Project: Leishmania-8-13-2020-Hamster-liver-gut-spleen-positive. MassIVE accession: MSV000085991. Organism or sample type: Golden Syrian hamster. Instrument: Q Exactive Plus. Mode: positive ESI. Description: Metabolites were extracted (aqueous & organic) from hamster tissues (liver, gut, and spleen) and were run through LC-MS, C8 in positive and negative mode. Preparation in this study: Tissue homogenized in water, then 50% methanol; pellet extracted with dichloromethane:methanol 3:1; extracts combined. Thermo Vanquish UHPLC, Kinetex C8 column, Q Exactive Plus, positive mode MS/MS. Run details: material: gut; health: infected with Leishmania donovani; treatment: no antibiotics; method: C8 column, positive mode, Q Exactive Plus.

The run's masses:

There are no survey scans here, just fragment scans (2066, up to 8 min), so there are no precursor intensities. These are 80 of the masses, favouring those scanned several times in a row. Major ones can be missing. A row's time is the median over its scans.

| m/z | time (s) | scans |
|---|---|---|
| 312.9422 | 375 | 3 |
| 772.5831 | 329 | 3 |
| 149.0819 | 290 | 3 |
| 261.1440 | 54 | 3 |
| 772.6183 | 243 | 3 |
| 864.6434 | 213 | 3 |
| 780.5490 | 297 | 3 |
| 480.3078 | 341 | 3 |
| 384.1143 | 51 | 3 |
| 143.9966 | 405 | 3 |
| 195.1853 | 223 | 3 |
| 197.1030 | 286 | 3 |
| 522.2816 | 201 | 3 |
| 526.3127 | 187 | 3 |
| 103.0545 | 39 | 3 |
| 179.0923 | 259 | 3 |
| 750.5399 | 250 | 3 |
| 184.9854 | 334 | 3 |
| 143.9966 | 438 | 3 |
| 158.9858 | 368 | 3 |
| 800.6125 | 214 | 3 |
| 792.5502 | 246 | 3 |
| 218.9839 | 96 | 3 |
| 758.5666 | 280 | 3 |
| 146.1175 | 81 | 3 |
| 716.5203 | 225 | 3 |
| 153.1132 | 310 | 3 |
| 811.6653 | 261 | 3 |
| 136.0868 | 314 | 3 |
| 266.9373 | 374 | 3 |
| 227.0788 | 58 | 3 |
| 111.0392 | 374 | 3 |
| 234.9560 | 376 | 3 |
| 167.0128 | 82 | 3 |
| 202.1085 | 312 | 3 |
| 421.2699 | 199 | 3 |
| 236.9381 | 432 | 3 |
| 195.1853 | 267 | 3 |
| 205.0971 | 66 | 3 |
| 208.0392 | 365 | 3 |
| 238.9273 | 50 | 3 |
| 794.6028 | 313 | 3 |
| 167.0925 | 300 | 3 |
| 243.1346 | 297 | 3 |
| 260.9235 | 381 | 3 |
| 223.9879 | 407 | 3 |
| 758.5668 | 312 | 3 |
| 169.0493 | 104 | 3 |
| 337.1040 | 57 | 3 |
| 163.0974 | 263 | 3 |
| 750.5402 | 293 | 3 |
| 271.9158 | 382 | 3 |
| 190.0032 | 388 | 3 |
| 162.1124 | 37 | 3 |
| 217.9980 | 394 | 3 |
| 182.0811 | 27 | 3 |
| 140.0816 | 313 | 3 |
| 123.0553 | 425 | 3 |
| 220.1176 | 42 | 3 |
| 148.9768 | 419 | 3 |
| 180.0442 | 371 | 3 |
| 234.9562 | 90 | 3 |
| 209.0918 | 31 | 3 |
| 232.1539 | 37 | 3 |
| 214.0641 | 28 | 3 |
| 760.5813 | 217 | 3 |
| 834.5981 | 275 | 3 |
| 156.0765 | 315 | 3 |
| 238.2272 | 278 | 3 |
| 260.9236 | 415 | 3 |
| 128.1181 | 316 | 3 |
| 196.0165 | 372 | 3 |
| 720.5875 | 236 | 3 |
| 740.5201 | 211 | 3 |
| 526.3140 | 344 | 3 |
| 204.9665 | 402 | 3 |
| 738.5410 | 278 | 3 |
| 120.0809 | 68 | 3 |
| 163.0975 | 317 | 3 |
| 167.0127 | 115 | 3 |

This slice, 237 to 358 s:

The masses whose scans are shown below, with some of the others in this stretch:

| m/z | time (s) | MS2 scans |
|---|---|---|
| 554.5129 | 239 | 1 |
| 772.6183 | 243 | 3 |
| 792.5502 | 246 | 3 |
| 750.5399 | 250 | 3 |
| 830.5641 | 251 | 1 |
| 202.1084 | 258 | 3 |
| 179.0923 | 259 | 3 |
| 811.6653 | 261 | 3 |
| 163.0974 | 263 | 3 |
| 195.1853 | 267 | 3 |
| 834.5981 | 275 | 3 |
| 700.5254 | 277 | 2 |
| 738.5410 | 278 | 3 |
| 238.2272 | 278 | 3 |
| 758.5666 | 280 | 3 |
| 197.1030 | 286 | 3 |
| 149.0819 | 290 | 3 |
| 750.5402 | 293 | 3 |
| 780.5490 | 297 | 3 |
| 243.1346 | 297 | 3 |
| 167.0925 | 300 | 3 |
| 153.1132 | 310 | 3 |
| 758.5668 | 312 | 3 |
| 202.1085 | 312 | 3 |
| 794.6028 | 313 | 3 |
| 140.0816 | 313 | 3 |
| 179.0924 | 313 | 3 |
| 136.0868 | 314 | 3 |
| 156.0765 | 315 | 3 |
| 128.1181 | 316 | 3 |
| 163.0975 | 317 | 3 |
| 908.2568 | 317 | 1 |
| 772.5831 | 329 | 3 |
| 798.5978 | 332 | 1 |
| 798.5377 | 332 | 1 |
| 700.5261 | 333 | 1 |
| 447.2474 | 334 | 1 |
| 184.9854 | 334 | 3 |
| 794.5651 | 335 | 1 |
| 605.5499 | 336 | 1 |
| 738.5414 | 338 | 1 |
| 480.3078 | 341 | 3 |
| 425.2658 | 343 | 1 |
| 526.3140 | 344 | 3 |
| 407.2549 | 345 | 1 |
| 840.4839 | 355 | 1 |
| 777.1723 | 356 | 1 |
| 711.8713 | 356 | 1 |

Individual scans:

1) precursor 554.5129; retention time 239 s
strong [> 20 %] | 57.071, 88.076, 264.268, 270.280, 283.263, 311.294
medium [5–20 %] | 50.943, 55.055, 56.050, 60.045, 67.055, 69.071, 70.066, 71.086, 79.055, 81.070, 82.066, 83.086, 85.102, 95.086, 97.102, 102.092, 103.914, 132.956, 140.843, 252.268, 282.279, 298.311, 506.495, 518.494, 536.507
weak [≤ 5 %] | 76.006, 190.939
The ion is C34H68NO4+.
Peaks:
- 55.055 C4H7+
- 56.050 C3H6N+
- 57.071 C4H9+
- 60.045 C2H6NO+
- 67.055 C5H7+
- 69.071 C5H9+
- 70.066 C4H8N+
- 71.086 C5H11+
- 79.055 C6H7+
- 81.070 C6H9+
- 82.066 C5H8N+
- 83.086 C6H11+
- 85.102 C6H13+
- 88.076 C4H10NO+
- 95.086 C7H11+
- 97.102 C7H13+
- 102.092 C5H12NO+
- 252.268 C17H34N+
- 264.268 C18H34N+
- 270.280 C17H36NO+
- 282.279 C18H36NO+
- 283.263 C18H35O2+
- 298.311 C19H40NO+
- 311.294 C20H39O2+
- 506.495 C33H64NO2+ (CH4O2 lost)
- 518.494 C34H64NO2+ (2 H2O lost)
- 536.507 C34H66NO3+ (H2O lost)

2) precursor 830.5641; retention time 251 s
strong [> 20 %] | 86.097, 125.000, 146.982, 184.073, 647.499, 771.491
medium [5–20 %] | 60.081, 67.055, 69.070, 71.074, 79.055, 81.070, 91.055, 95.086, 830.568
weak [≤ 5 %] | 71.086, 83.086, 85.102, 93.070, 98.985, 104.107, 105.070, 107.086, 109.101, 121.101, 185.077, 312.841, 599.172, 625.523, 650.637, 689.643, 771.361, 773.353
The ion is C46H82NNaO8P+. Likely class: Glycerophospholipids.
Peaks:
- 60.081 C3H10N+
- 67.055 C5H7+
- 69.070 C5H9+
- 71.086 C5H11+
- 79.055 C6H7+
- 81.070 C6H9+
- 83.086 C6H11+
- 86.097 C5H12N+
- 91.055 C7H7+
- 93.070 C7H9+
- 95.086 C7H11+
- 105.070 C8H9+
- 146.982 C2H5NaO4P+
- 771.491 C43H73NaO8P+ (C3H9N lost)
- 830.568 C46H82NNaO8P+ (precursor)

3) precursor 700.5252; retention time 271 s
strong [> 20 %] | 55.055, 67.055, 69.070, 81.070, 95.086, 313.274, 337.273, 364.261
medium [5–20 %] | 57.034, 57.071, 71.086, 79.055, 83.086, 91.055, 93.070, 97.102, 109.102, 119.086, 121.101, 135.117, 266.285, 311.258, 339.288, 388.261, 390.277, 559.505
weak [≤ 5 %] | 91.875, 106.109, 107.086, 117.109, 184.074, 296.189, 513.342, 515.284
Ion C39H75NO7P+, likely [M+H]+ of C39H74NO7P; structure open. Likely class: Glycerophospholipids.
Peaks:
- 55.055 C4H7+
- 57.034 C3H5O+
- 57.071 C4H9+
- 67.055 C5H7+
- 69.070 C5H9+
- 71.086 C5H11+
- 79.055 C6H7+
- 81.070 C6H9+
- 83.086 C6H11+
- 91.055 C7H7+
- 93.070 C7H9+
- 95.086 C7H11+
- 97.102 C7H13+
- 107.086 C8H11+
- 109.102 C8H13+
- 119.086 C9H11+
- 121.101 C9H13+
- 135.117 C10H15+
- 184.074 C5H15NO4P+
- 266.285 C18H36N+
- 311.258 C19H35O3+
- 313.274 C19H37O3+
- 337.273 C21H37O3+
- 364.261 C18H39NO4P+
- 388.261 C20H39NO4P+
- 390.277 C20H41NO4P+

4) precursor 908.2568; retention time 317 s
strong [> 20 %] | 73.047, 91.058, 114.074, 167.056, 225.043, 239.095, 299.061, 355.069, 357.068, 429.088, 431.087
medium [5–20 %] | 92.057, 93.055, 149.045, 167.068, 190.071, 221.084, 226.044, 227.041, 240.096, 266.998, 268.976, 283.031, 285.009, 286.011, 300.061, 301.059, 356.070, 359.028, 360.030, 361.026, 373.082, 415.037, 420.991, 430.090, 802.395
Likely siloxane background ion.

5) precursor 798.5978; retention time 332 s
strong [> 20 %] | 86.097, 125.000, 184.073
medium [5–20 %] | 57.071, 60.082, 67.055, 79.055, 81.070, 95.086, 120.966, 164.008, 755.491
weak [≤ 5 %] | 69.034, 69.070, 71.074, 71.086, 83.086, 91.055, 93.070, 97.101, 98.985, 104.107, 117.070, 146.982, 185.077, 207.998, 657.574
Best ion formula, uncertain: C45H85NO8P+.
Peaks:
- 57.071 C4H9+
- 60.082 C3H10N+
- 67.055 C5H7+
- 69.070 C5H9+
- 79.055 C6H7+
- 81.070 C6H9+
- 86.097 C5H12N+
- 91.055 C7H7+
- 93.070 C7H9+
- 95.086 C7H11+
- 98.985 H4O4P+
- 125.000 C2H6O4P+
- 184.073 C5H15NO4P+

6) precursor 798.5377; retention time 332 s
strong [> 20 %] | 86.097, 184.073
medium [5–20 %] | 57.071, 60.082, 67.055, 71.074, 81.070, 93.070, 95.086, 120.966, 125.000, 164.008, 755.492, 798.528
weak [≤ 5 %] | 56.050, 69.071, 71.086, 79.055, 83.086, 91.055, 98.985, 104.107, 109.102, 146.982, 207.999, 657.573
Best ion formula, uncertain: C45H78NNaO7P+. Likely class: Glycerophospholipids. This ion alone may not settle the call.
Peaks:
- 57.071 C4H9+
- 60.082 C3H10N+
- 67.055 C5H7+
- 69.071 C5H9+
- 79.055 C6H7+
- 81.070 C6H9+
- 86.097 C5H12N+
- 91.055 C7H7+
- 93.070 C7H9+
- 95.086 C7H11+
- 164.008 C2H8NNaO4P+

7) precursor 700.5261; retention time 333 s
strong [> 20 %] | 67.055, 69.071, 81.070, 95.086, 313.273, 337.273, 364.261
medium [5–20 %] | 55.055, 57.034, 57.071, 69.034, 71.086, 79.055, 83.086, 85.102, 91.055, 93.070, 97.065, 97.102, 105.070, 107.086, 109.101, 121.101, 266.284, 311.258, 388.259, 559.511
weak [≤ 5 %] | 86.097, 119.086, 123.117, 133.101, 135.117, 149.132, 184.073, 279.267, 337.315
Ion C39H75NO7P+, likely [M+H]+ of C39H74NO7P; structure open. Likely class: Glycerophospholipids.
Peaks:
- 55.055 C4H7+
- 57.034 C3H5O+
- 57.071 C4H9+
- 67.055 C5H7+
- 69.034 C4H5O+
- 69.071 C5H9+
- 71.086 C5H11+
- 79.055 C6H7+
- 81.070 C6H9+
- 83.086 C6H11+
- 85.102 C6H13+
- 91.055 C7H7+
- 93.070 C7H9+
- 95.086 C7H11+
- 97.065 C6H9O+
- 97.102 C7H13+
- 105.070 C8H9+
- 107.086 C8H11+
- 109.101 C8H13+
- 121.101 C9H13+
- 266.284 C18H36N+
- 279.267 C19H35O+
- 311.258 C19H35O3+
- 313.273 C19H37O3+
- 337.273 C21H37O3+
- 364.261 C18H39NO4P+
- 559.511 C37H67O3+

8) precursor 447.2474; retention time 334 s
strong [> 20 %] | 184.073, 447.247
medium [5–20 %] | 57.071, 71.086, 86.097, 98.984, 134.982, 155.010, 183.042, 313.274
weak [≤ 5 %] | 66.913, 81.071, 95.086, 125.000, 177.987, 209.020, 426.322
Low-mass fragments fit 95.086 C7H11+, 86.097 C5H12N+, 81.071 C6H9+, 71.086 C5H11+, 57.071 C4H9+.

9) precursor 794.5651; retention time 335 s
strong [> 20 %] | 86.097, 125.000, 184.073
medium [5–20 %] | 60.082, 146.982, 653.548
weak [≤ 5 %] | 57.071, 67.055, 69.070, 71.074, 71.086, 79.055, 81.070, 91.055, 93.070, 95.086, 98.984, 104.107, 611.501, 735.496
The ion is C43H82NNaO8P+. Likely class: Glycerophospholipids. This ion alone may not settle the call.
Peaks:
- 60.082 C3H10N+
- 67.055 C5H7+
- 81.070 C6H9+
- 86.097 C5H12N+
- 146.982 C2H5NaO4P+
- 653.548 C41H74NaO4+

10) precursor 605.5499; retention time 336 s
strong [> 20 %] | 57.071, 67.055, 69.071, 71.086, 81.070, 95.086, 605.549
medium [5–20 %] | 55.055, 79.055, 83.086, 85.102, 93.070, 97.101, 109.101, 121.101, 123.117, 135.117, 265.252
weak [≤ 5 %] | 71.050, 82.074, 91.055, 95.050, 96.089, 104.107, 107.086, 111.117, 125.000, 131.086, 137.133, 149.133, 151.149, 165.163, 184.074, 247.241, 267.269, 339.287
The ion is C39H73O4+. Likely class: Glycerolipids.
Peaks:
- 55.055 C4H7+
- 57.071 C4H9+
- 67.055 C5H7+
- 69.071 C5H9+
- 71.086 C5H11+
- 79.055 C6H7+
- 81.070 C6H9+
- 83.086 C6H11+
- 85.102 C6H13+
- 91.055 C7H7+
- 93.070 C7H9+
- 95.050 C6H7O+
- 95.086 C7H11+
- 97.101 C7H13+
- 107.086 C8H11+
- 109.101 C8H13+
- 111.117 C8H15+
- 121.101 C9H13+
- 123.117 C9H15+
- 135.117 C10H15+
- 137.133 C10H17+
- 149.133 C11H17+
- 151.149 C11H19+
- 165.163 C12H21+
- 265.252 C18H33O+
- 267.269 C18H35O+
- 605.549 C39H73O4+ (precursor)

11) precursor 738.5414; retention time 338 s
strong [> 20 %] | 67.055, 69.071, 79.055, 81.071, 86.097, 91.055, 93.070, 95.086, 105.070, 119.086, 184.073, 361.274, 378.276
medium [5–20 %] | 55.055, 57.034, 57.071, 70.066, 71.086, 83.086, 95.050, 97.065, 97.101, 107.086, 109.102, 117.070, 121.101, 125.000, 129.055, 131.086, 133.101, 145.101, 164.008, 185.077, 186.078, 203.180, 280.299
Lipid: PC O-34:5 (C42H76NO7P, [M+H]+).
Peaks:
- 55.055 C4H7+
- 57.034 C3H5O+
- 57.071 C4H9+
- 67.055 C5H7+
- 69.071 C5H9+
- 70.066 C4H8N+
- 71.086 C5H11+
- 79.055 C6H7+
- 81.071 C6H9+
- 83.086 C6H11+
- 86.097 C5H12N+
- 91.055 C7H7+
- 93.070 C7H9+
- 95.050 C6H7O+
- 95.086 C7H11+
- 97.065 C6H9O+
- 97.101 C7H13+
- 105.070 C8H9+
- 107.086 C8H11+
- 109.102 C8H13+
- 117.070 C9H9+
- 119.086 C9H11+
- 121.101 C9H13+
- 125.000 C2H6O4P+
- 129.055 C6H9O3+
- 131.086 C10H11+
- 133.101 C10H13+
- 145.101 C11H13+
- 184.073 C5H15NO4P+
- 203.180 C15H23+
- 280.299 C19H38N+
- 361.274 C23H37O3+
- 378.276 C19H41NO4P+

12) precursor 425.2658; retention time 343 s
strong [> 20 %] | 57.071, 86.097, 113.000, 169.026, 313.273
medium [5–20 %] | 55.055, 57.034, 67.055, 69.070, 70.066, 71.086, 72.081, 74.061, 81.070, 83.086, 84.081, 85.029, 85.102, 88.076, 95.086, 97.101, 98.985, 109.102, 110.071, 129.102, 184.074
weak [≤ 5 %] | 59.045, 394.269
Low-mass fragments fit 110.071 C5H8N3+, 109.102 C8H13+, 97.101 C7H13+, 95.086 C7H11+, 88.076 C4H10NO+, 86.097 C5H12N+, 85.102 C6H13+, 85.029 C4H5O2+, 84.081 C5H10N+, 83.086 C6H11+, 81.070 C6H9+, 74.061 C3H8NO+, 72.081 C4H10N+, 71.086 C5H11+, 70.066 C4H8N+, 69.070 C5H9+, 67.055 C5H7+, 57.071 C4H9+, 57.034 C3H5O+, 55.055 C4H7+.

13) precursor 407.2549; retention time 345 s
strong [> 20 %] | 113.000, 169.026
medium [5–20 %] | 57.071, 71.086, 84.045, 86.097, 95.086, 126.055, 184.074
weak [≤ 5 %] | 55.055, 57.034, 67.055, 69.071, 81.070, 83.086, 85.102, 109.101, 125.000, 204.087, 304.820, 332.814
Ion C20H40O6P+, likely [M+H]+ of C20H39O6P; structure open.
Ranked candidates:
- CCCCCCCCCCCCCCCC(=O)OCC1COP(=O)(OC)O1 as [M+H]+ (in silico): 0.16
- CCCCCCCCCCCCCCCC(=O)OCC(O)COP(=O)(O)OC as [M+H-H2O]+: 0.09
- none of these: 0.75
Peaks:
- 57.034 C3H5O+
- 57.071 C4H9+
- 71.086 C5H11+
- 81.070 C6H9+
- 95.086 C7H11+
- 113.000 CH6O4P+
- 169.026 C4H10O5P+

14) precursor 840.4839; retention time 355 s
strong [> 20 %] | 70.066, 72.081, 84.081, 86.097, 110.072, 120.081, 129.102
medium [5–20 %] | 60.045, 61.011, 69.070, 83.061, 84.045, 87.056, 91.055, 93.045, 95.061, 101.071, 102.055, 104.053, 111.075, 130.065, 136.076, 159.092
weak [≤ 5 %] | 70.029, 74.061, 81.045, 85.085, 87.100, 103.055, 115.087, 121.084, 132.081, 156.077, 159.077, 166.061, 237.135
Low-mass fragments fit 159.092 C10H11N2+, 130.065 C9H8N+, 120.081 C8H10N+, 102.055 C4H8NO2+, 101.071 C4H9N2O+, 95.061 C5H7N2+, 93.045 C5H5N2+, 91.055 C7H7+, 87.056 C3H7N2O+, 86.097 C5H12N+, 84.081 C5H10N+, 84.045 C4H6NO+, 83.061 C4H7N2+, 72.081 C4H10N+, 70.066 C4H8N+, 69.070 C5H9+, 60.045 C2H6NO+. Possible markers: 120.081 (phenylalanine immonium), 86.097 (leucine or isoleucine immonium), 84.081 (lysine or pipecolate immonium).

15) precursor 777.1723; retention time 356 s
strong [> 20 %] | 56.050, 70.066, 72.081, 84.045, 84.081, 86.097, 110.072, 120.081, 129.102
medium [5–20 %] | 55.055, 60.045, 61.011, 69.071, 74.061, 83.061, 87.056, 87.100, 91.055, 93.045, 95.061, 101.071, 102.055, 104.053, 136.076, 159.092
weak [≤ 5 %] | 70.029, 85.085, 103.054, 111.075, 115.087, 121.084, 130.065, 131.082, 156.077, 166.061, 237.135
Low-mass fragments fit 159.092 C10H11N2+, 120.081 C8H10N+, 102.055 C4H8NO2+, 101.071 C4H9N2O+, 95.061 C5H7N2+, 93.045 C5H5N2+, 91.055 C7H7+, 87.056 C3H7N2O+, 86.097 C5H12N+, 84.081 C5H10N+, 84.045 C4H6NO+, 83.061 C4H7N2+, 74.061 C3H8NO+, 72.081 C4H10N+, 70.066 C4H8N+, 69.071 C5H9+, 60.045 C2H6NO+, 56.050 C3H6N+, 55.055 C4H7+. Possible markers: 120.081 (phenylalanine immonium), 86.097 (leucine or isoleucine immonium), 84.081 (lysine or pipecolate immonium).

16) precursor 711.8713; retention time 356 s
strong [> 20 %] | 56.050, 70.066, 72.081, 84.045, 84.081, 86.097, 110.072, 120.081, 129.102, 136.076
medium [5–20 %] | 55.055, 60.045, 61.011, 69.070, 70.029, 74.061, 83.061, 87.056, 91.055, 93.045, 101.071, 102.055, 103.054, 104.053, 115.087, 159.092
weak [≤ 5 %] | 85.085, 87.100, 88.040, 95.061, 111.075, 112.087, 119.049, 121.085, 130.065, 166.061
Low-mass fragments fit 159.092 C10H11N2+, 120.081 C8H10N+, 115.087 C5H11N2O+, 103.054 C8H7+, 102.055 C4H8NO2+, 101.071 C4H9N2O+, 93.045 C5H5N2+, 91.055 C7H7+, 87.056 C3H7N2O+, 86.097 C5H12N+, 84.081 C5H10N+, 84.045 C4H6NO+, 83.061 C4H7N2+, 74.061 C3H8NO+, 72.081 C4H10N+, 70.066 C4H8N+, 70.029 C3H4NO+, 69.070 C5H9+, 60.045 C2H6NO+, 56.050 C3H6N+, 55.055 C4H7+. Possible markers: 120.081 (phenylalanine immonium), 86.097 (leucine or isoleucine immonium), 84.081 (lysine or pipecolate immonium).

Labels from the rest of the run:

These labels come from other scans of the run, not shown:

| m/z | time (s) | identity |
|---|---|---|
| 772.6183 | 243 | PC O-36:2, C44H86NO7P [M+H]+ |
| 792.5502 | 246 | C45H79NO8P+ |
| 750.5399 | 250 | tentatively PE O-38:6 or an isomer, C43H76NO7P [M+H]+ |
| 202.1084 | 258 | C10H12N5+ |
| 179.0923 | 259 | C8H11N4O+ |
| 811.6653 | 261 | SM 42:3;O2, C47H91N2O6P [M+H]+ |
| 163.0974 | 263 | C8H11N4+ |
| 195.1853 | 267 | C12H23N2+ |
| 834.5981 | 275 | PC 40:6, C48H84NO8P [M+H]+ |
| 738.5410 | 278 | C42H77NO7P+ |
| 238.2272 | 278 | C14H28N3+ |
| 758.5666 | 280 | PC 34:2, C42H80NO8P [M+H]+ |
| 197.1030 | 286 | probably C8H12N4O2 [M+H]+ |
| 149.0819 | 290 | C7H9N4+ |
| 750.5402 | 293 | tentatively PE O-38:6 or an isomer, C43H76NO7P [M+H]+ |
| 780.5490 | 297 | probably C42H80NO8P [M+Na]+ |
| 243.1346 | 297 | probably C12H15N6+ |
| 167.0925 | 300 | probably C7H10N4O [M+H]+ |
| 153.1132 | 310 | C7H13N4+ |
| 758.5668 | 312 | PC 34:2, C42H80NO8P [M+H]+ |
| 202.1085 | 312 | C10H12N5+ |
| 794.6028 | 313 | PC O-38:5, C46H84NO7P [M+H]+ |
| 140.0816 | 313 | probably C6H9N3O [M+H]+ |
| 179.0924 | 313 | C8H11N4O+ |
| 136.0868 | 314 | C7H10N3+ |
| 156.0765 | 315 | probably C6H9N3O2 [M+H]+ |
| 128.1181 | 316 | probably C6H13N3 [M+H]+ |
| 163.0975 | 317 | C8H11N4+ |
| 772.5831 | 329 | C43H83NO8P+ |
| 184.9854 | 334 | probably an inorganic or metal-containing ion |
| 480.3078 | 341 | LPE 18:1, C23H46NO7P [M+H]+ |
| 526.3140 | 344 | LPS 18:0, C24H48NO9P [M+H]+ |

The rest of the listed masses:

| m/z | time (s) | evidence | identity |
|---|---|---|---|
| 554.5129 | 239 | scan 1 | C34H68NO4+ |
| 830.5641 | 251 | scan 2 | C46H82NNaO8P+ |
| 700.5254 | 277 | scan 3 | probably C39H74NO7P [M+H]+ |
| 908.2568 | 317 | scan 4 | probably a siloxane background ion |
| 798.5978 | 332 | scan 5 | tentatively C45H85NO8P+ |
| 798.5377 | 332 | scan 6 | tentatively C45H78NNaO7P+ |
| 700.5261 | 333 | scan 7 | probably C39H74NO7P [M+H]+ |
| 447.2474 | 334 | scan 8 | no label |
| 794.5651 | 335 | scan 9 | probably C43H82NNaO8P+ |
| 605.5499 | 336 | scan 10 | C39H73O4+ |
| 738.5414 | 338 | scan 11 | PC O-34:5, C42H76NO7P [M+H]+ |
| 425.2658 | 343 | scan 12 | no label |
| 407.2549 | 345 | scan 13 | probably C20H39O6P [M+H]+ |
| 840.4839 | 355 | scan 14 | no label |
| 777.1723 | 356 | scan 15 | no label |
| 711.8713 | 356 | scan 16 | no label |